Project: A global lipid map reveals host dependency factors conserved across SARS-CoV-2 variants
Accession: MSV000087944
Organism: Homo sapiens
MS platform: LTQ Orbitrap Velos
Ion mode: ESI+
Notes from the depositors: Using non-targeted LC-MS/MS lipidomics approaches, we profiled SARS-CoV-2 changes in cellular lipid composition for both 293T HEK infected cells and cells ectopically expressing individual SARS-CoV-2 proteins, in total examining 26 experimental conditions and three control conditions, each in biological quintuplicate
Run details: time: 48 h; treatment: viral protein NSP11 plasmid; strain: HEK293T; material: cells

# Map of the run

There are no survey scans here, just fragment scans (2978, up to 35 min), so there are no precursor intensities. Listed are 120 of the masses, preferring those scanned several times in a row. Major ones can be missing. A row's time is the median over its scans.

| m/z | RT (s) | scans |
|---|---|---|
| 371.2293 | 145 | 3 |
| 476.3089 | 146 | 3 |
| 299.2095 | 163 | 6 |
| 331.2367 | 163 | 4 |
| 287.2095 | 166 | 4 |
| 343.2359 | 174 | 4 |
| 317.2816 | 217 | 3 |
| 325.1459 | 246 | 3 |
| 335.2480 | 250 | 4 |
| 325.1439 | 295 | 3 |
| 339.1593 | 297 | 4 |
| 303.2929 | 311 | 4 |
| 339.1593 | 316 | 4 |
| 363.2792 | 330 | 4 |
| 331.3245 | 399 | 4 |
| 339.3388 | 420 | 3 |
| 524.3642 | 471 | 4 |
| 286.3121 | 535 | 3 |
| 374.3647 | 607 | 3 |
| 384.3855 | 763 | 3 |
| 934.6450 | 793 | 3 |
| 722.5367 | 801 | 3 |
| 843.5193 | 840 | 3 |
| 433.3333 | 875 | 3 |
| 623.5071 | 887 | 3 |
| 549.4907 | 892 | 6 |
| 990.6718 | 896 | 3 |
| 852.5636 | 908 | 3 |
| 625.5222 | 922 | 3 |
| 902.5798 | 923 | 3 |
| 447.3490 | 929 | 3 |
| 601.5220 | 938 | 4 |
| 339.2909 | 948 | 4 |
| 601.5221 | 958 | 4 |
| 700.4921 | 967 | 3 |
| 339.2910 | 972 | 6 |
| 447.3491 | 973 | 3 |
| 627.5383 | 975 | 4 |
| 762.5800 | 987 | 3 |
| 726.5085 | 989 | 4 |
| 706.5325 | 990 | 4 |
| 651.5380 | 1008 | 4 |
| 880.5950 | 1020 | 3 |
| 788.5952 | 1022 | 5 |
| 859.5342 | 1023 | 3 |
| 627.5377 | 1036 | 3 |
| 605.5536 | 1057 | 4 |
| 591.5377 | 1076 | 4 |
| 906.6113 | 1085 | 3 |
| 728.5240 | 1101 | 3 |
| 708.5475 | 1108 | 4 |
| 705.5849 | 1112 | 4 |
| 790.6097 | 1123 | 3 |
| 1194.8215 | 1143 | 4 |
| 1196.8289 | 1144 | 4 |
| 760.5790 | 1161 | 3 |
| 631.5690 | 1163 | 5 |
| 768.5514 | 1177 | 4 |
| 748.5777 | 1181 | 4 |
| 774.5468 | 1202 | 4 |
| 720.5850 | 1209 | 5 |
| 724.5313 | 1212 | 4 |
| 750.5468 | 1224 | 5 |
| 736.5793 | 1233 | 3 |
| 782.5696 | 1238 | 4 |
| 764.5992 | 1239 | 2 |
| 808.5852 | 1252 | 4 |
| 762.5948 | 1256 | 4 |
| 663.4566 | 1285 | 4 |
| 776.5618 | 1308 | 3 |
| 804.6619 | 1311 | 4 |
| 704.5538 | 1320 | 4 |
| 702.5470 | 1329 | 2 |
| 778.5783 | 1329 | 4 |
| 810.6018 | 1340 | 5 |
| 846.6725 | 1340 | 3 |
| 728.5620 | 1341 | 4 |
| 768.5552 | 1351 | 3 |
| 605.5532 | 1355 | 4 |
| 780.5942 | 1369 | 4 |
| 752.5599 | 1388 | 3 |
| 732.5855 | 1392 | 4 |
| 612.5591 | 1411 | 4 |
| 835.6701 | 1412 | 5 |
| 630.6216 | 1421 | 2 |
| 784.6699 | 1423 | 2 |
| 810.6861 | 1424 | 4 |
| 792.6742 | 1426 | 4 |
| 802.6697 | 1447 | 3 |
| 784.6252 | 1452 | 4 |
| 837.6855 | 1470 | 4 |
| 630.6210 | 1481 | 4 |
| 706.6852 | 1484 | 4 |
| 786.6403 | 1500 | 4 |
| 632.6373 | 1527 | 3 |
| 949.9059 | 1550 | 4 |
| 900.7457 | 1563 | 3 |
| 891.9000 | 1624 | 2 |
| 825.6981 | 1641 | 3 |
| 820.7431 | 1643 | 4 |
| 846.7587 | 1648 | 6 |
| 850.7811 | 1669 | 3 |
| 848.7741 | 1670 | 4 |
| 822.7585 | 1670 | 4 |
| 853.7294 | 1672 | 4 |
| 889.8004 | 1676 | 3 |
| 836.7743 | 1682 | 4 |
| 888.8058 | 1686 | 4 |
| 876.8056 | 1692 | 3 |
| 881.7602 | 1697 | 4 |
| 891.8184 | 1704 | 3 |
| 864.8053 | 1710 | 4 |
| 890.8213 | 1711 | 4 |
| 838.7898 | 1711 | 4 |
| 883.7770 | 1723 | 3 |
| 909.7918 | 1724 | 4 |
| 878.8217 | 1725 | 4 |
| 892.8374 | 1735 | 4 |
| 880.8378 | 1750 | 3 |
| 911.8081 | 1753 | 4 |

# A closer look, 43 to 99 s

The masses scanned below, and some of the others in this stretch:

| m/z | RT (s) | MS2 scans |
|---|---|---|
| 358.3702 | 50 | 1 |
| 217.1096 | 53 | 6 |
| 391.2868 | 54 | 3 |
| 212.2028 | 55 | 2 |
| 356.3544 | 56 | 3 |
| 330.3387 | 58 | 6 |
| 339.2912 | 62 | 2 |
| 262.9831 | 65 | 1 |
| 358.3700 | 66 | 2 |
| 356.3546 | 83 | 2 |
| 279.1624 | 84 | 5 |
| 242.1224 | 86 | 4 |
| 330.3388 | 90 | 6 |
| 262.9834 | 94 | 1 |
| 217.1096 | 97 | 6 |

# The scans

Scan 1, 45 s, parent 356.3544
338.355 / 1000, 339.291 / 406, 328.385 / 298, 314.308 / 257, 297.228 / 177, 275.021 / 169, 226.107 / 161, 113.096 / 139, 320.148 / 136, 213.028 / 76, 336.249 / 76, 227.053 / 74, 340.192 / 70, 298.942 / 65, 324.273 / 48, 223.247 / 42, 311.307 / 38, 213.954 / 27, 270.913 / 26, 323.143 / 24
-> The ion is C22H46NO2+. A better scan would help confirm this. Much of the strong signal is not assigned to this ion.

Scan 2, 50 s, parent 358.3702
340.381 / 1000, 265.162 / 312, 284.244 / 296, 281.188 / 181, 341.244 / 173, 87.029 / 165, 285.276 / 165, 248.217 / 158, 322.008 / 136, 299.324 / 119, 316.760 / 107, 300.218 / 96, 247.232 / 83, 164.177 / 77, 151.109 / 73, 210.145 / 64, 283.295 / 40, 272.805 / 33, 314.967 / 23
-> Tentative composition C22H48NO2+. A better scan would help confirm this. Much of the strong signal is not assigned to this ion.

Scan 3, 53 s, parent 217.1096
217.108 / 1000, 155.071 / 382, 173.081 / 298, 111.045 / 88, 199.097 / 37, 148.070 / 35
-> Low-mass fragments fit 155.071 C8H11O3+, 111.045 C6H7O2+.

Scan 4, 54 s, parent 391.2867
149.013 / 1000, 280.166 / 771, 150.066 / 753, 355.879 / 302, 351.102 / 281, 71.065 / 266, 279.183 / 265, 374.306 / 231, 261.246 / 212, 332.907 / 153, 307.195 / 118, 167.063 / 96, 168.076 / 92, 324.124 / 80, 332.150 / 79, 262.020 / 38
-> Tentative composition C24H39O4+. A better scan would help confirm this. Much of the strong signal is not assigned to this ion.

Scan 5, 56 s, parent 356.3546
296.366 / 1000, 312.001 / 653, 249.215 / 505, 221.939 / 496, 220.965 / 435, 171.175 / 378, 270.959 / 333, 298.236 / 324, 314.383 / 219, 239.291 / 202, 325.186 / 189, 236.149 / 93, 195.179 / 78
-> Tentative composition C22H46NO2+. A better scan would help confirm this. Much of the strong signal is not assigned to this ion.

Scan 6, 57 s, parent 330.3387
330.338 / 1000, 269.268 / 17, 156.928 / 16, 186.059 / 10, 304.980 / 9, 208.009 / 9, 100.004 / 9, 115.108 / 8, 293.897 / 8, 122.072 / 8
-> The ion is C20H44NO2+. A better scan would help confirm this.

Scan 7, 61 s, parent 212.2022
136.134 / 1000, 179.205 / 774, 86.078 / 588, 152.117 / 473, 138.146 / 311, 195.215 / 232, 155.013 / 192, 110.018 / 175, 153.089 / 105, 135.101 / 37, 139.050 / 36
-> Tentative composition C13H26NO+. A better scan would help confirm this. Much of the strong signal is not assigned to this ion.

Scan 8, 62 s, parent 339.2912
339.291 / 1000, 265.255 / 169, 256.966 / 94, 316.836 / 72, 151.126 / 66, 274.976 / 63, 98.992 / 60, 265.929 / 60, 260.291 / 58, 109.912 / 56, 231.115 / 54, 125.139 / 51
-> Likely formula C21H38O3 ([M+H]+, ion C21H39O3+).

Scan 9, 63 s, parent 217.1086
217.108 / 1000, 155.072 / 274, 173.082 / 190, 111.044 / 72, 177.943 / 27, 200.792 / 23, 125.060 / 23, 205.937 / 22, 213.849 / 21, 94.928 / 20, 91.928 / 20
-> Low-mass fragments fit 173.082 C8H13O4+, 155.072 C8H11O3+, 111.044 C6H7O2+. Candidate ion formulas, none certain: C10H17O5+ 0.34.

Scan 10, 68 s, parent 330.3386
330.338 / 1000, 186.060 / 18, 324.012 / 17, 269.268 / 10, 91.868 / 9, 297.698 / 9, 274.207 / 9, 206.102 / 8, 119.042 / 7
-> Tentative composition C20H44NO2+.

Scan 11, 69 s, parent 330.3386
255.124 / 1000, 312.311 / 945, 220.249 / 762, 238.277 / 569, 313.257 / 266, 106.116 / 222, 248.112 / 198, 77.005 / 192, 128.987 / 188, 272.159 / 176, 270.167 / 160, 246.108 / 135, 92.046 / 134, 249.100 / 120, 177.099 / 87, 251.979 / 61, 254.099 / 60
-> Tentative composition C20H44NO2+. Much of the strong signal is not assigned to this ion.

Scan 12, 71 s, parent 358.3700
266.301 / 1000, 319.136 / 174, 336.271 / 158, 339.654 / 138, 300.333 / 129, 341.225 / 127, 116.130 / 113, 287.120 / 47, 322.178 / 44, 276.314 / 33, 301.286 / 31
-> Tentative composition C22H48NO2+. Much of the strong signal is not assigned to this ion.

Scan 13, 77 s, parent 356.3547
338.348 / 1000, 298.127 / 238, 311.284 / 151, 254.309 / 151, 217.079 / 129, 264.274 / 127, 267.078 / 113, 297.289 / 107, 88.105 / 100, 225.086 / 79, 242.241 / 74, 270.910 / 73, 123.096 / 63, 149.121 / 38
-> Tentative composition C22H46NO2+. A better scan would help confirm this.

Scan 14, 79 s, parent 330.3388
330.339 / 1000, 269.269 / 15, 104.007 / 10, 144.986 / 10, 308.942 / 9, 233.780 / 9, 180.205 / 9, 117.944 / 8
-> Tentative composition C20H44NO2+. A better scan would help confirm this.

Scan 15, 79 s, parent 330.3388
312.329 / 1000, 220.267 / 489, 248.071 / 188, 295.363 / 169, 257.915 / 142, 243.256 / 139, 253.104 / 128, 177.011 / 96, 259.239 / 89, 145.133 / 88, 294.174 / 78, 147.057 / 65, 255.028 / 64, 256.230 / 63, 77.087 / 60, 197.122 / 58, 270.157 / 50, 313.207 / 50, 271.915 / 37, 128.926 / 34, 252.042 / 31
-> The ion is C20H44NO2+. A better scan would help confirm this.
Peak formulas, by exact mass:
  312.329: C20H42NO+ (loss of H2O)

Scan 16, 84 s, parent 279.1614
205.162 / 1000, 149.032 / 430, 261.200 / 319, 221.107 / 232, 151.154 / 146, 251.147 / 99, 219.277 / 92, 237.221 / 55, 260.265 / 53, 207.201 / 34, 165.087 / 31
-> Tentative composition C16H23O4+. A better scan would help confirm this. Much of the strong signal is not assigned to this ion.

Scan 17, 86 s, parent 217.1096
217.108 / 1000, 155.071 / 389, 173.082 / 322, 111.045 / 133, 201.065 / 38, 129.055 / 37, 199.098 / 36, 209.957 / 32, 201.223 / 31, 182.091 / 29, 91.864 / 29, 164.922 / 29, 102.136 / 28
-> Low-mass fragments fit 173.082 C8H13O4+, 155.071 C8H11O3+, 129.055 C6H9O3+, 111.045 C6H7O2+.

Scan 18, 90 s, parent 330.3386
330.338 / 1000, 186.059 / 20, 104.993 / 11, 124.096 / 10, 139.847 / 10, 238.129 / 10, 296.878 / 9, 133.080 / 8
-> Tentative composition C20H44NO2+.

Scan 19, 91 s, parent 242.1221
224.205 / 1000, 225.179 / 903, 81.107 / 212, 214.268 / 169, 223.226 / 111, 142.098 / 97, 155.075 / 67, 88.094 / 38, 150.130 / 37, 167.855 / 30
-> Tentative composition C12H20NO2S+. A better scan would help confirm this. Much of the strong signal is not assigned to this ion.

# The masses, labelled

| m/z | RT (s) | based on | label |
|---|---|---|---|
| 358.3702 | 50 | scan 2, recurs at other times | tentatively C22H48NO2+ (the spectrum may be mixed) (perhaps background, or a peak's tail) |
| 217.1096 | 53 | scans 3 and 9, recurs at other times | not assigned (perhaps background, or a peak's tail) |
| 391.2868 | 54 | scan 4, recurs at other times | tentatively C24H39O4+ (the spectrum may be mixed) (perhaps background, or a peak's tail) |
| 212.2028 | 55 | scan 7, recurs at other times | tentatively C13H26NO+ (the spectrum may be mixed) (perhaps background, or a peak's tail) |
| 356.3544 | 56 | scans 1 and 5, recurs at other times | probably C22H46NO2+ (the spectrum may be mixed) (perhaps background, or a peak's tail) |
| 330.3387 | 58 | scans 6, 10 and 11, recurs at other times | probably C20H44NO2+ (perhaps background, or a peak's tail) |
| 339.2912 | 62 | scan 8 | probably C21H38O3 [M+H]+ |
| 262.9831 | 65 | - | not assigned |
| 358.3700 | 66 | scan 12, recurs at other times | tentatively C22H48NO2+ (the spectrum may be mixed) (perhaps background, or a peak's tail) |
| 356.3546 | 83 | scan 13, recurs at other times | tentatively C22H46NO2+ (perhaps background, or a peak's tail) |
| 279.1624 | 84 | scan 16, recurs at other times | tentatively C16H23O4+ (the spectrum may be mixed) (perhaps background, or a peak's tail) |
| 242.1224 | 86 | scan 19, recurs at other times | tentatively C12H20NO2S+ (the spectrum may be mixed) (perhaps background, or a peak's tail) |
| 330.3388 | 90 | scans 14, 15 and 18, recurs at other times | tentatively C20H44NO2+ (perhaps background, or a peak's tail) |
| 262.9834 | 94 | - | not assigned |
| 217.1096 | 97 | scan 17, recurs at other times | not assigned (perhaps background, or a peak's tail) |